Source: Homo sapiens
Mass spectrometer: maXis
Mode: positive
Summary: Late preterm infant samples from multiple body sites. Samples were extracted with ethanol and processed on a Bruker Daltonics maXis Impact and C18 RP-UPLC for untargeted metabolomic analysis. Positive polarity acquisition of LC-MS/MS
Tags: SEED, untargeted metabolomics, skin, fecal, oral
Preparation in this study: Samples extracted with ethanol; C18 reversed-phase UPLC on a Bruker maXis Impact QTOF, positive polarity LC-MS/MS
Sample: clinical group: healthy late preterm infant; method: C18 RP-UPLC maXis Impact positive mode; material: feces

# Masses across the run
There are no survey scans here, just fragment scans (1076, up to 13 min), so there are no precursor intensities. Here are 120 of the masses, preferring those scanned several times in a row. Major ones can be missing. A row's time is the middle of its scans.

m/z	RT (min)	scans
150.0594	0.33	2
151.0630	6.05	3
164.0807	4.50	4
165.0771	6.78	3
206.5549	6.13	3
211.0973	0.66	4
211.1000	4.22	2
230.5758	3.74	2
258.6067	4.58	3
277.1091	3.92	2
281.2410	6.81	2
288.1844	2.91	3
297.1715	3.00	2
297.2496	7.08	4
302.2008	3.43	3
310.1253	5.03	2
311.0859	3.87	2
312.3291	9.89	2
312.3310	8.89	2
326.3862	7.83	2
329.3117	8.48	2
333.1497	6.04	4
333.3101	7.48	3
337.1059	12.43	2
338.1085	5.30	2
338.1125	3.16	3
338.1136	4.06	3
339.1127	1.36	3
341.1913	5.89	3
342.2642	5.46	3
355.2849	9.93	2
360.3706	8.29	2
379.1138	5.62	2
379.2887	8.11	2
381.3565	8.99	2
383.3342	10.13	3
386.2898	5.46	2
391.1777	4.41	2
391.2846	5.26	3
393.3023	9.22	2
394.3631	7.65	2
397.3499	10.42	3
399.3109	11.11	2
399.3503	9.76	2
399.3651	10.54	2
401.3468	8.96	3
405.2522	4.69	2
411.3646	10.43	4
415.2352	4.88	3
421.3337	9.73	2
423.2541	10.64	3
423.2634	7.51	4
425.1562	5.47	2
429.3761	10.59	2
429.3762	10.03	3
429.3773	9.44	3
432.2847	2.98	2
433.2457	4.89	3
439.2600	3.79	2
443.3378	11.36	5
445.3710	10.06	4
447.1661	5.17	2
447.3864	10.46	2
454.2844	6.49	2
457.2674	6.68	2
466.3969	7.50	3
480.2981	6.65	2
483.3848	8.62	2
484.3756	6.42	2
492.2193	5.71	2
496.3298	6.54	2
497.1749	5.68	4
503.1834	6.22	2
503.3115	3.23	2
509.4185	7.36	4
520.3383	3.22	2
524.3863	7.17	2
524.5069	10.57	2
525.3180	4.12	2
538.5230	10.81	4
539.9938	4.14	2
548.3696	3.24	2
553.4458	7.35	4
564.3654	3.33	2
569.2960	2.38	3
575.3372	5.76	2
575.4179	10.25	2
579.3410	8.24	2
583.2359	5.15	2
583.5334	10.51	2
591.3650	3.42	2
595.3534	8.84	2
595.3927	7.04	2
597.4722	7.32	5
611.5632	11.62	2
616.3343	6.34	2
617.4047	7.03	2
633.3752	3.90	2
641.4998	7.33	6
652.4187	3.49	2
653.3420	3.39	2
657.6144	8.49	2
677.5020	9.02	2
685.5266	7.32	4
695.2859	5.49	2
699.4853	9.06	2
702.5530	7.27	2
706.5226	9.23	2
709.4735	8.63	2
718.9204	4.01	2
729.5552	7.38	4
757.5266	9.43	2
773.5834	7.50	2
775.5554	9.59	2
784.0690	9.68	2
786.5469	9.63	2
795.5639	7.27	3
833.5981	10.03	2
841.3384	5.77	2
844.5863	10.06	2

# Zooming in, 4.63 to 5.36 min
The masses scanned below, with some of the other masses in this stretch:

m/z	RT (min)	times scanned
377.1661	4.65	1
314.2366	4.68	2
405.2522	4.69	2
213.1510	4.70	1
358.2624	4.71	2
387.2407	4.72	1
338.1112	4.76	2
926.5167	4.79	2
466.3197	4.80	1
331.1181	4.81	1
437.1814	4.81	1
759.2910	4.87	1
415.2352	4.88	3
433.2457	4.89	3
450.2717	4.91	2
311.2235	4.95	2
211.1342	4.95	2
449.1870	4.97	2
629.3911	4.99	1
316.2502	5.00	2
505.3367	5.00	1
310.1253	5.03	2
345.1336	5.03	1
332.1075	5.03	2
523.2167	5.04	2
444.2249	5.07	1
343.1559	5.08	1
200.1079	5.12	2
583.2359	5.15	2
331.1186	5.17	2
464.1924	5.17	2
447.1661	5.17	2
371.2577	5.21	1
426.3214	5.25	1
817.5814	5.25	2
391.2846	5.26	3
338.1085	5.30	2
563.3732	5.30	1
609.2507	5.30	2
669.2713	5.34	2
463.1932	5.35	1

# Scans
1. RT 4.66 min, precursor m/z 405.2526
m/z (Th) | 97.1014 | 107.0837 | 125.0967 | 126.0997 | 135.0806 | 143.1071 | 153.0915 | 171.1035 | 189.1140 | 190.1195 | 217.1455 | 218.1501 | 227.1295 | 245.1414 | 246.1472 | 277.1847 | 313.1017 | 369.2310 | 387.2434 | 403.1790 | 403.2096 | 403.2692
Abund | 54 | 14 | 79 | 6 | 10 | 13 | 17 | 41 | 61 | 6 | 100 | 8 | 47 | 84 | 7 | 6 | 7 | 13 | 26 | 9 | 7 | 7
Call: Best ion formula, uncertain: C20H37O8+.
Peak formulas, by exact mass: 369.2310: C20H33O6+ (loss of 2 H2O) | 245.1414: C12H21O5+ | 227.1295: C12H19O4+ | 217.1455: C11H21O4+ | 189.1140: C9H17O4+ | 171.1035: C9H15O3+ | 153.0915: C9H13O2+ | 143.1071: C8H15O2+ | 135.0806: C9H11O+ | 125.0967: C8H13O+ | 107.0837: C8H11+ | 97.1014: C7H13+

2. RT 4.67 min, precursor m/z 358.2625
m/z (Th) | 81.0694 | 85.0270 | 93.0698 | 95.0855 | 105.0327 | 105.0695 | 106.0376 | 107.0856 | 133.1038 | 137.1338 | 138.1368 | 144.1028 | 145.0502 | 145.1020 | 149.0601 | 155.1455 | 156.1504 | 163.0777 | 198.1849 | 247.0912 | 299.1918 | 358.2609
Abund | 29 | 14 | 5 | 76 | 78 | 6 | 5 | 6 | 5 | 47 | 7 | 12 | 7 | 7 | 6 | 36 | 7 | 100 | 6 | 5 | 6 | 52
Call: Best ion formula, uncertain: C19H36NO5+. A better scan would help confirm this.
Peak formulas, by exact mass: 358.2609: precursor | 198.1849: C12H24NO+ | 149.0601: C9H9O2+ | 145.1020: C11H13+ | 145.0502: C6H9O4+ | 144.1028: C7H14NO2+ | 137.1338: C10H17+ | 107.0856: C8H11+ | 105.0695: C8H9+ | 105.0327: C7H5O+ | 95.0855: C7H11+ | 93.0698: C7H9+ | 85.0270: C4H5O2+ | 81.0694: C6H9+

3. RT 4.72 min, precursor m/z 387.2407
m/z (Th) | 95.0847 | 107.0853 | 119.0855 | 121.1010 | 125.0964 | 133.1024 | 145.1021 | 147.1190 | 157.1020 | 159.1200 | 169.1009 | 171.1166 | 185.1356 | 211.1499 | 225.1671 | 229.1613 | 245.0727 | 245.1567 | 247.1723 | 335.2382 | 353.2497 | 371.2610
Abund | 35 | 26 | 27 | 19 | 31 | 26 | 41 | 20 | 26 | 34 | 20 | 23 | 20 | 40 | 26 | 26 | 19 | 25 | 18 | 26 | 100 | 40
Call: Best ion formula, uncertain: C20H35O7+. This ion alone may not settle the call.
Peak formulas, by exact mass: 211.1499: C16H19+ | 171.1166: C13H15+ | 169.1009: C13H13+ | 157.1020: C12H13+ | 145.1021: C11H13+ | 133.1024: C10H13+ | 125.0964: C8H13O+ | 121.1010: C9H13+ | 119.0855: C9H11+ | 107.0853: C8H11+ | 95.0847: C7H11+

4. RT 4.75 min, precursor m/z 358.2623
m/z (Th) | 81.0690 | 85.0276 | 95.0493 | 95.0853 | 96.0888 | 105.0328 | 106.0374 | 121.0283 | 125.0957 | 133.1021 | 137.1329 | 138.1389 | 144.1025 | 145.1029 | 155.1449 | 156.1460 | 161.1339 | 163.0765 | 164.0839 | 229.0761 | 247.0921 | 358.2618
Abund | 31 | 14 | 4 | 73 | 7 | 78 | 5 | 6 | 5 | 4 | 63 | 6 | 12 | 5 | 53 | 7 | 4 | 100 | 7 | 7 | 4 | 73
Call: Ion C19H36NO5+, likely [M+H]+ of C19H35NO5; structure open.
Peak formulas, by exact mass: 358.2618: precursor | 163.0765: C10H11O2+ | 161.1339: C12H17+ | 155.1449: C10H19O+ | 144.1025: C7H14NO2+ | 137.1329: C10H17+ | 133.1021: C10H13+ | 125.0957: C8H13O+ | 121.0283: C7H5O2+ | 105.0328: C7H5O+ | 95.0853: C7H11+ | 95.0493: C6H7O+ | 85.0276: C4H5O2+ | 81.0690: C6H9+

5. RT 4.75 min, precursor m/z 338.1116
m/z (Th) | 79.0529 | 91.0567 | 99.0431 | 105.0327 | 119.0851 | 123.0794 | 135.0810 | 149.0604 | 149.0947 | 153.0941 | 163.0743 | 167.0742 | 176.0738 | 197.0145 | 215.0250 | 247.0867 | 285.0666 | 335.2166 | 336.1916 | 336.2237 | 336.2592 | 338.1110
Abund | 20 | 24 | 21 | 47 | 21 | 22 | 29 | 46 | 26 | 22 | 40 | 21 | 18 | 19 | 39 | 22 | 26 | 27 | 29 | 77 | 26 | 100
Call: Best ion formula, uncertain: C18H18NaO5+. The selected precursor is its M+1 isotope peak.

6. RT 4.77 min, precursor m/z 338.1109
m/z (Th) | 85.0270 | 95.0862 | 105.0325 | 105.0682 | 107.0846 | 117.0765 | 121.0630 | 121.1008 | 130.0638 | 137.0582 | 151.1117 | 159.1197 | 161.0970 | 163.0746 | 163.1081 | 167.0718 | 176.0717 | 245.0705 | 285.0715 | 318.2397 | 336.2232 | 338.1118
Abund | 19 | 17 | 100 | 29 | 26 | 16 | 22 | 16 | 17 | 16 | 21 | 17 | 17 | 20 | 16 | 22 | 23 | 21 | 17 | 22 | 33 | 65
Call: [M+Na]+ of C18H18O5; best candidate, uncertain: Diethylene glycol dibenzoate, O=C(OCCOCCOC(=O)c1ccccc1)c1ccccc1. The selected precursor is its M+1 isotope peak.

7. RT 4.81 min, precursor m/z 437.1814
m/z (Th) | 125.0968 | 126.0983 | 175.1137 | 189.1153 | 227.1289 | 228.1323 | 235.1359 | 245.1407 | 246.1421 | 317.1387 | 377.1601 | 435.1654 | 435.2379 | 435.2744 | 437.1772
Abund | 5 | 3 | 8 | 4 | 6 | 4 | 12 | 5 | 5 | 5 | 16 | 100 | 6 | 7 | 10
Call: Ion C20H30NaO9+, likely [M+Na]+ of C20H30O9; structure open.

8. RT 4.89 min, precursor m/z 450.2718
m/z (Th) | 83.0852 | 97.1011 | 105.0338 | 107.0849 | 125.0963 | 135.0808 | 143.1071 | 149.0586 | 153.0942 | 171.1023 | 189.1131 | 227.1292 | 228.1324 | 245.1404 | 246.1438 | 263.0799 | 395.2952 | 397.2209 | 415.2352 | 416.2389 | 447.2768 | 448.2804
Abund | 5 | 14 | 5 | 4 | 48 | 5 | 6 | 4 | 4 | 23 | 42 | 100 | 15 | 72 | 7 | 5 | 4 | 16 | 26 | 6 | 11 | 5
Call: Best ion formula, uncertain: C21H40NO9+.
Peak formulas, by exact mass: 415.2352: C21H35O8+ (loss of H2O + NH3) | 397.2209: C21H33O7+ (loss of 2 H2O + NH3) | 245.1404: C12H21O5+ | 227.1292: C12H19O4+ | 189.1131: C9H17O4+ | 171.1023: C9H15O3+ | 143.1071: C8H15O2+ | 135.0808: C9H11O+ | 125.0963: C8H13O+ | 107.0849: C8H11+ | 105.0338: C7H5O+ | 97.1011: C7H13+ | 83.0852: C6H11+

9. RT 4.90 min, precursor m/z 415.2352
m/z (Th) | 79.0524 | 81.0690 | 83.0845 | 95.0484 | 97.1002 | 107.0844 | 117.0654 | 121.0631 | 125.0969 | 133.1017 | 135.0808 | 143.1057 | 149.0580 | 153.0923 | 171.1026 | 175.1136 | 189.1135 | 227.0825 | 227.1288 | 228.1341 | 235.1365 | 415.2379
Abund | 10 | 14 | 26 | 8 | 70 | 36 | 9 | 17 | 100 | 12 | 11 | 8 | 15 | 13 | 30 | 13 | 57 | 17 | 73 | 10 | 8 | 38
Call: Best ion formula, uncertain: C21H35O8+.
Peak formulas, by exact mass: 415.2379: precursor | 227.1288: C12H19O4+ | 189.1135: C9H17O4+ | 175.1136: C12H15O+ | 171.1026: C9H15O3+ | 153.0923: C9H13O2+ | 143.1057: C8H15O2+ | 135.0808: C9H11O+ | 133.1017: C10H13+ | 125.0969: C8H13O+ | 121.0631: C8H9O+ | 107.0844: C8H11+ | 97.1002: C7H13+ | 95.0484: C6H7O+ | 83.0845: C6H11+ | 81.0690: C6H9+

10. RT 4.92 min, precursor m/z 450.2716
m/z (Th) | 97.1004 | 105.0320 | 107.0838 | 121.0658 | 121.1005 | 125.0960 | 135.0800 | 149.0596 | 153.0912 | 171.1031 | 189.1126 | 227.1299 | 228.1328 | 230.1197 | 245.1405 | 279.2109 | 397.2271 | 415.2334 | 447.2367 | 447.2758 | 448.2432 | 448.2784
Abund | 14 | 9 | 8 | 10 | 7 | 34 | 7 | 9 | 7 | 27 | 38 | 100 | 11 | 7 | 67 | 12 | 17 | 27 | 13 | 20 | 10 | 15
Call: Best ion formula, uncertain: C21H40NO9+.
Peak formulas, by exact mass: 415.2334: C21H35O8+ (loss of H2O + NH3) | 397.2271: C21H33O7+ (loss of 2 H2O + NH3) | 245.1405: C12H21O5+ | 230.1197: C14H16NO2+ | 227.1299: C12H19O4+ | 189.1126: C9H17O4+ | 171.1031: C9H15O3+ | 153.0912: C9H13O2+ | 149.0596: C9H9O2+ | 135.0800: C9H11O+ | 125.0960: C8H13O+ | 121.1005: C9H13+ | 121.0658: C8H9O+ | 107.0838: C8H11+ | 105.0320: C7H5O+ | 97.1004: C7H13+

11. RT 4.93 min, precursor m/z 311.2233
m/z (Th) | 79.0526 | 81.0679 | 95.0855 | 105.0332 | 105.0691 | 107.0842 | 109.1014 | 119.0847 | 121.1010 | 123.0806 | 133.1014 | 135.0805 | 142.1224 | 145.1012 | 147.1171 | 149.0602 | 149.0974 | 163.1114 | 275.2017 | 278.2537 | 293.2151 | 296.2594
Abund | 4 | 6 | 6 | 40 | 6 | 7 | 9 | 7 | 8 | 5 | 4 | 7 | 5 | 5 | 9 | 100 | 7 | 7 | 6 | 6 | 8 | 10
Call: Best ion formula, uncertain: C18H31O4+.
Peak formulas, by exact mass: 275.2017: C18H27O2+ (loss of 2 H2O) | 163.1114: C11H15O+ | 149.0974: C10H13O+ | 149.0602: C9H9O2+ | 147.1171: C11H15+ | 145.1012: C11H13+ | 135.0805: C9H11O+ | 133.1014: C10H13+ | 123.0806: C8H11O+ | 121.1010: C9H13+ | 119.0847: C9H11+ | 109.1014: C8H13+ | 107.0842: C8H11+ | 105.0691: C8H9+ | 105.0332: C7H5O+ | 95.0855: C7H11+ | 79.0526: C6H7+

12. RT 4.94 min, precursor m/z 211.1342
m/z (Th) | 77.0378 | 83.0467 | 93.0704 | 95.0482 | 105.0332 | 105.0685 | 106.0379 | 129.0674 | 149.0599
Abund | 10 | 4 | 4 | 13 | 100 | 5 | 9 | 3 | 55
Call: Ion C12H19O3+, likely [M+H]+ of C12H18O3; structure open.
Peak formulas, by exact mass: 149.0599: C9H9O2+ | 105.0685: C8H9+ | 105.0332: C7H5O+ | 95.0482: C6H7O+ | 77.0378: C6H5+

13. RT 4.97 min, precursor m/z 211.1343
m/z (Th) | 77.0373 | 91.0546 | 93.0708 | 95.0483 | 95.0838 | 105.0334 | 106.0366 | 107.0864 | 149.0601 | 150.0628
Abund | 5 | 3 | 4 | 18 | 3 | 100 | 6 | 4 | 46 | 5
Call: Ion C12H19O3+, likely [M+H]+ of C12H18O3; structure open.
Peak formulas, by exact mass: 149.0601: C9H9O2+ | 105.0334: C7H5O+ | 95.0483: C6H7O+ | 77.0373: C6H5+

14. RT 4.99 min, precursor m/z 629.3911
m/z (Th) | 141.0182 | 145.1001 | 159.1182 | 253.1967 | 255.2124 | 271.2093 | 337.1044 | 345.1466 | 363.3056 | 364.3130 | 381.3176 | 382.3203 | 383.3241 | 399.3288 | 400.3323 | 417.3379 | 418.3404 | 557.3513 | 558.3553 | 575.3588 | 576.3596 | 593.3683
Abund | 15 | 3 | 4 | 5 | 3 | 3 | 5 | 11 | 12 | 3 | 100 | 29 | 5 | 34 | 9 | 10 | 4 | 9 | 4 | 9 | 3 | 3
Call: Ion C33H57O11+, likely [M+H]+ of C33H56O11; structure open.

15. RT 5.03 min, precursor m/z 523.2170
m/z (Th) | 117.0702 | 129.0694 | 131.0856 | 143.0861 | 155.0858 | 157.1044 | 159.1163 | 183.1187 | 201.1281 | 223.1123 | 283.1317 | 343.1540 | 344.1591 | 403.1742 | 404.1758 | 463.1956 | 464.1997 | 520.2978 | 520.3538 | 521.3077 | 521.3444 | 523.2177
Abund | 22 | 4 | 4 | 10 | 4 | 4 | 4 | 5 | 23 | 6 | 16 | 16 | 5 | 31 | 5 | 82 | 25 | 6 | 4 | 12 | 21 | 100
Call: Ion C24H36NaO11+, likely [M+Na]+ of C24H36O11; structure open.
Peak formulas, by exact mass: 523.2177: precursor | 343.1540: C18H24NaO5+ | 223.1123: C16H15O+ | 201.1281: C14H17O+ | 183.1187: C14H15+ | 155.0858: C12H11+ | 143.0861: C11H11+ | 131.0856: C10H11+ | 117.0702: C9H9+

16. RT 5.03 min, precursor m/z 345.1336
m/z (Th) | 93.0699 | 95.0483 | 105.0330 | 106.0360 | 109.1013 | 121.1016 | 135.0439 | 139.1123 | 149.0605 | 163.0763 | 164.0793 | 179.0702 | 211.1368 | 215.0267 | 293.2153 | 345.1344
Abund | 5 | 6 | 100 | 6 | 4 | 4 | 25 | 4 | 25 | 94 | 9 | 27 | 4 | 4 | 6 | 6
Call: No formula scored well. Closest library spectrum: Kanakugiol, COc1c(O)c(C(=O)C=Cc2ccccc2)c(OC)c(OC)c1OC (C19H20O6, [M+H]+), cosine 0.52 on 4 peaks; too weak to name it.

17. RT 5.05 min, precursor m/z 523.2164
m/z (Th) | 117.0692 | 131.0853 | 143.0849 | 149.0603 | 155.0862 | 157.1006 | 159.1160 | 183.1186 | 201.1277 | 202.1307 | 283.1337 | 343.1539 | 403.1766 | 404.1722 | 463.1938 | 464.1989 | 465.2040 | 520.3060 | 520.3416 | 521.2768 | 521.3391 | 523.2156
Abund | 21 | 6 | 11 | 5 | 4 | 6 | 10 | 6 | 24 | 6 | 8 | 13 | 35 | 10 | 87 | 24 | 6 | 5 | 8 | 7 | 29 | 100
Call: Ion C24H36NaO11+, likely [M+Na]+ of C24H36O11; structure open.
Peak formulas, by exact mass: 523.2156: precursor | 463.1938: C22H32NaO9+ (loss of C2H4O2) | 343.1539: C18H24NaO5+ | 201.1277: C14H17O+ | 183.1186: C14H15+ | 155.0862: C12H11+ | 149.0603: C9H9O2+ | 131.0853: C10H11+

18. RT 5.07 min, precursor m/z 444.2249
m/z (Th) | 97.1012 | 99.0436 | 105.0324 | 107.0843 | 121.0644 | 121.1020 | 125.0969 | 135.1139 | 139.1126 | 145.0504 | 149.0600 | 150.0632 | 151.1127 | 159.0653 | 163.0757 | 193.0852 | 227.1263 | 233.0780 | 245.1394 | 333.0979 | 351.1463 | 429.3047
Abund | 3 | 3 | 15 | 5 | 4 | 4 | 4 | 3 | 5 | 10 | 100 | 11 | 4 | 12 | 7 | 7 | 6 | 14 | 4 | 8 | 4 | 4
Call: Ion C21H34NO9+, likely [M+NH4]+ of C21H30O9; structure open. A better scan would help confirm this.
Peak formulas, by exact mass: 227.1263: C12H19O4+ | 193.0852: C11H13O3+ | 163.0757: C10H11O2+ | 159.0653: C7H11O4+ | 149.0600: C9H9O2+ | 145.0504: C6H9O4+ | 139.1126: C9H15O+ | 125.0969: C8H13O+ | 121.1020: C9H13+ | 121.0644: C8H9O+ | 107.0843: C8H11+ | 105.0324: C7H5O+

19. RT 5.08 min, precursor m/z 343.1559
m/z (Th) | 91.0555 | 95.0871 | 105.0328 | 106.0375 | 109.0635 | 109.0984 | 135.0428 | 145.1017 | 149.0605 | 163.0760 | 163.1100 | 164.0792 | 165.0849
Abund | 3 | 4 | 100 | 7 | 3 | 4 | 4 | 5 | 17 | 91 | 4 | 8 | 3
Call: [M+H]+ of C20H22O5; best candidate, uncertain: Di(propylene glycol) dibenzoate, CC(COCC(C)OC(=O)c1ccccc1)OC(=O)c1ccccc1. Likely class: Benzene and substituted derivatives.
Peak formulas, by exact mass: 163.0760: C10H11O2+ | 149.0605: C9H9O2+ | 145.1017: C11H13+ | 105.0328: C7H5O+
Chance of each structure for C20H22O5 [M+H]+: Di(propylene glycol) dibenzoate, CC(COCC(C)OC(=O)c1ccccc1)OC(=O)c1ccccc1 (0.58) | 2-(2-benzoyloxypropoxy)propyl benzoate, CC(COC(=O)c1ccccc1)OCC(C)OC(=O)c1ccccc1 (0.11) | 3-(3-benzoyloxypropoxy)propyl benzoate, O=C(OCCCOCCCOC(=O)c1ccccc1)c1ccccc1 (0.10) | 2-(1-benzoyloxypropan-2-yloxy)propyl benzoate, CC(COC(=O)c1ccccc1)OC(C)COC(=O)c1ccccc1 (0.09) | something else (0.12)

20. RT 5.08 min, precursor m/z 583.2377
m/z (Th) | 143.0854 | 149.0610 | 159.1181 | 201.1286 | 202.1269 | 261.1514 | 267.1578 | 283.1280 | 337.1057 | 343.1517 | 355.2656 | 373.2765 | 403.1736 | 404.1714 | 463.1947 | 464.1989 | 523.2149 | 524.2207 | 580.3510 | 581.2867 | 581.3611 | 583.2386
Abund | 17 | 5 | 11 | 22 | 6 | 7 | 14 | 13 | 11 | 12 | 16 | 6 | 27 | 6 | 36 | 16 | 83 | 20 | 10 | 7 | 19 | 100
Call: Ion C26H40NaO13+, likely [M+Na]+ of C26H40O13; structure open.
Peak formulas, by exact mass: 583.2386: precursor | 523.2149: C24H36NaO11+ (loss of C2H4O2) | 403.1736: C20H28NaO7+ | 343.1517: C18H24NaO5+ | 283.1280: C16H20NaO3+ | 261.1514: C16H21O3+ | 201.1286: C14H17O+ | 159.1181: C12H15+ | 149.0610: C9H9O2+ | 143.0854: C11H11+

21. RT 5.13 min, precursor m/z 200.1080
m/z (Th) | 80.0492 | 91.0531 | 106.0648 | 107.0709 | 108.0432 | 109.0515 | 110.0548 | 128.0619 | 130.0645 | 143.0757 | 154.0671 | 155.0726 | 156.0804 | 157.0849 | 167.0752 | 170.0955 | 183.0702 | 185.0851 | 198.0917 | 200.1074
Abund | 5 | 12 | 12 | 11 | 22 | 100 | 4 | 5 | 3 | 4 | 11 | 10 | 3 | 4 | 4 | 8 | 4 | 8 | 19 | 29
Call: Ion C13H14NO+, likely [M+H]+ of C13H13NO; structure open.
Peak formulas, by exact mass: 200.1074: precursor | 170.0955: C12H12N+ (loss of CH2O) | 154.0671: C11H8N+ (loss of C2H6O) | 108.0432: C6H6NO+ (loss of C7H8) | 106.0648: C7H8N+ (loss of C6H6O) | 91.0531: C7H7+ | 80.0492: C5H6N+
Chance of each structure for C13H13NO [M+H]+: 4-(2-methylanilino)phenol, Cc1ccccc1Nc1ccc(O)cc1 (0.21) | something else (0.79)

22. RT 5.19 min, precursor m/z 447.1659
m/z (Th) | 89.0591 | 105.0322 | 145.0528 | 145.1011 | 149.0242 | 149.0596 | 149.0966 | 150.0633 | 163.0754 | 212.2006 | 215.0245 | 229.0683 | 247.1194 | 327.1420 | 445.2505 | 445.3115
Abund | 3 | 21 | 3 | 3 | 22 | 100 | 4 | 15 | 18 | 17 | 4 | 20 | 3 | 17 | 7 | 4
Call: Best ion formula, uncertain: C23H27O9+.
Peak formulas, by exact mass: 327.1420: C16H23O7+ | 229.0683: C10H13O6+ | 163.0754: C10H11O2+ | 149.0596: C9H9O2+ | 149.0242: C8H5O3+ | 105.0322: C7H5O+
Chance of each structure for C23H26O9 [M+H]+: O=C(OCCOCCOCCOCCOC(=O)c1ccccc1C(=O)O)c1ccccc1 (in silico) (0.13) | O=C(OCCOCCOC(=O)c1ccccc1C(=O)OCCOCCO)c1ccccc1 (in silico) (0.06) | something else (0.81)

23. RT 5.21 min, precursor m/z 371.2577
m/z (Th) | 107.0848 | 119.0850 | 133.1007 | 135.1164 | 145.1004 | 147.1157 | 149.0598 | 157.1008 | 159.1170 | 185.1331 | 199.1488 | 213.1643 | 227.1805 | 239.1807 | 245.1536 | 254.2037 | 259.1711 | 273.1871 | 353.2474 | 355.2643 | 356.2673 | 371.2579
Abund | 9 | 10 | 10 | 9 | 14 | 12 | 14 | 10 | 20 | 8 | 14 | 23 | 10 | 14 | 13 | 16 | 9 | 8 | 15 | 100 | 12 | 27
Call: Ion formula C24H35O3+; adduct and structure open.
Peak formulas, by exact mass: 371.2579: precursor | 353.2474: C24H33O2+ (loss of H2O) | 273.1871: C18H25O2+ (loss of C6H10O) | 259.1711: C17H23O2+ | 245.1536: C16H21O2+ | 239.1807: C18H23+ | 227.1805: C17H23+ | 213.1643: C16H21+ | 199.1488: C15H19+ | 185.1331: C14H17+ | 159.1170: C12H15+ | 157.1008: C12H13+ | 149.0598: C9H9O2+ | 147.1157: C11H15+ | 145.1004: C11H13+ | 135.1164: C10H15+ | 133.1007: C10H13+ | 119.0850: C9H11+ | 107.0848: C8H11+

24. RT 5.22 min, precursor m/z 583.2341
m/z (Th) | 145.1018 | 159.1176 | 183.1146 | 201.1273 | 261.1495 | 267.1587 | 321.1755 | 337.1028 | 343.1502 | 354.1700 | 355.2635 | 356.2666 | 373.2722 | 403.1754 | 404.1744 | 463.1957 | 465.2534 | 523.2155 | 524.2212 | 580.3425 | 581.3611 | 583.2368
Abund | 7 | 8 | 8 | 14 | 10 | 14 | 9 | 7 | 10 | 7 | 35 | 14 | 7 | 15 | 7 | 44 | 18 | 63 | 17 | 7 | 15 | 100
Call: Best ion formula, uncertain: C26H40NaO13+. A better scan would help confirm this.
Peak formulas, by exact mass: 583.2368: precursor | 523.2155: C24H36NaO11+ (loss of C2H4O2) | 465.2534: C25H37O8+ | 403.1754: C20H28NaO7+ | 343.1502: C18H24NaO5+ | 159.1176: C12H15+ | 145.1018: C11H13+

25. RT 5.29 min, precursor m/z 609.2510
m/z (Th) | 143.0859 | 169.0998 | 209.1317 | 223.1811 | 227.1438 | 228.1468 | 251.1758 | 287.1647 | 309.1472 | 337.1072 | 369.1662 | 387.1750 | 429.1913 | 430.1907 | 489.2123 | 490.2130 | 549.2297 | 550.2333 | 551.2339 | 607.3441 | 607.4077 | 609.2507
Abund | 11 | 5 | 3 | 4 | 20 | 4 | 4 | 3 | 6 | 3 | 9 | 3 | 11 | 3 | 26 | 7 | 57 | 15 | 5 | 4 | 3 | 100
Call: Ion C28H42NaO13+, likely [M+Na]+ of C28H42O13; structure open.
Peak formulas, by exact mass: 609.2507: precursor | 549.2297: C26H38NaO11+ (loss of C2H4O2) | 429.1913: C22H30NaO7+ | 387.1750: C20H28NaO6+ | 369.1662: C20H26NaO5+ | 337.1072: C11H22NaO10+ | 227.1438: C16H19O+ | 143.0859: C11H11+

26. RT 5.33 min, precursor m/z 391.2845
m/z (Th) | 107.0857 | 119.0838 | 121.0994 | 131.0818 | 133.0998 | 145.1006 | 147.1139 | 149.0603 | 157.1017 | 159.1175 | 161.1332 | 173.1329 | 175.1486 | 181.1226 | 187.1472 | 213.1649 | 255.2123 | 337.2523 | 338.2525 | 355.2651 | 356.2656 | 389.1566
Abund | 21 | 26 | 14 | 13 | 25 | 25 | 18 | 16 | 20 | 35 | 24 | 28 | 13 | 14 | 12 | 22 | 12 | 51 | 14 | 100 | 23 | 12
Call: Ion C24H39O4+, likely [M+H]+ of C24H38O4; structure open. Likely class: Steroids and steroid derivatives.
Peak formulas, by exact mass: 355.2651: C24H35O2+ (loss of 2 H2O) | 337.2523: C24H33O+ (loss of 3 H2O) | 255.2123: C19H27+ | 213.1649: C16H21+ | 187.1472: C14H19+ | 181.1226: C11H17O2+ | 175.1486: C13H19+ | 173.1329: C13H17+ | 161.1332: C12H17+ | 159.1175: C12H15+ | 157.1017: C12H13+ | 149.0603: C9H9O2+ | 145.1006: C11H13+ | 133.0998: C10H13+ | 119.0838: C9H11+ | 107.0857: C8H11+
Chance of each structure: CC(CCC(=O)O)C1CCC2C3CC(=O)C4CC(O)CCC4(C)C3CCC12C as [M+H]+ (0.16) | 3beta,7beta-Dihydroxychol-5-en-24-oic Acid, CC(CCC(=O)O)C1CCC2C3C(O)C=C4CC(O)CCC4(C)C3CCC12C as [M+H]+ (0.06) | Muricholic acid, CC(CCC(=O)O)C1CCC2C3C(O)C(O)C4CC(O)CCC4(C)C3CCC12C as [M+H-H2O]+ (0.04) | 12alpha-hydroxy-3-oxo-5beta-cholan-24-oate, CC(CCC(=O)O)C1CCC2C3CCC4CC(=O)CCC4(C)C3CC(O)C12C as [M+H]+ (0.04) | something else (0.70)

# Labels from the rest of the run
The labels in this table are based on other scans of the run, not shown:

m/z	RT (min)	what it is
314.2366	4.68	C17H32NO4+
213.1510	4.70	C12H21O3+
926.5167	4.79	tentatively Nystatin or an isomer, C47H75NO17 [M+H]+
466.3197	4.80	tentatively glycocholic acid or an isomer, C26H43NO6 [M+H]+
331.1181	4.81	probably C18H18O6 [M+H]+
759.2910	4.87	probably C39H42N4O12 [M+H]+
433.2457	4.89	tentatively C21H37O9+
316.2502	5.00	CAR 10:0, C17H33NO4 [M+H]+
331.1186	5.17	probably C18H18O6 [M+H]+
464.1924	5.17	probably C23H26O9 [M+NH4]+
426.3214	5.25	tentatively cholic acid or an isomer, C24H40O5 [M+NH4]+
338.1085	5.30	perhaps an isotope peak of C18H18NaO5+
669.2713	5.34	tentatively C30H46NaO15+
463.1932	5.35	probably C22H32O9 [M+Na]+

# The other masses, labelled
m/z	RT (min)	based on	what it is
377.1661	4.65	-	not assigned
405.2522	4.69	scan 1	tentatively C20H37O8+
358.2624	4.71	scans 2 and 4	probably C19H35NO5 [M+H]+
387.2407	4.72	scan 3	tentatively C20H35O7+
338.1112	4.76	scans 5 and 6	perhaps an isotope peak of C18H18NaO5+
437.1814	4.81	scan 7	probably C20H30O9 [M+Na]+
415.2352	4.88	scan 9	tentatively C21H35O8+
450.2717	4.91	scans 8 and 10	tentatively C21H40NO9+
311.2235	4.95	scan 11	tentatively C18H31O4+
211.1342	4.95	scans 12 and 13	probably C12H18O3 [M+H]+
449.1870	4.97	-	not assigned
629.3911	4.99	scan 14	probably C33H56O11 [M+H]+
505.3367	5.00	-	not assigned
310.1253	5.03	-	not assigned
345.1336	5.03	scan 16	not assigned
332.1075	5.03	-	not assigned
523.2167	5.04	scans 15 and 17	probably C24H36O11 [M+Na]+
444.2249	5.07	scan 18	probably C21H30O9 [M+NH4]+
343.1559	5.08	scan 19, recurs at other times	tentatively Di(propylene glycol) dibenzoate, C20H22O5 [M+H]+, usually a lab contaminant (perhaps background, or a peak's tail)
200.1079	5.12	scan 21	probably C13H13NO [M+H]+
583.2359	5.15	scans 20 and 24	probably C26H40O13 [M+Na]+
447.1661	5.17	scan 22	tentatively C23H27O9+
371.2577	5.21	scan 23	C24H35O3+
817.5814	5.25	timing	probably [2M+H]+ of the molecule that gives 426.3214 (tentatively cholic acid or an isomer)
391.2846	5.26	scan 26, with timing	probably [M+H-H2O]+ of the molecule that gives 426.3214 (tentatively cholic acid or an isomer)
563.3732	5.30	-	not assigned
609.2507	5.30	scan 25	probably C28H42O13 [M+Na]+

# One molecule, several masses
- At 5.25 min, 3 masses probably come from one molecule, tentatively cholic acid or an isomer (C24H40O5): 426.3214 [M+NH4]+, 391.2846 [M+H-H2O]+ and 817.5814 [2M+H]+.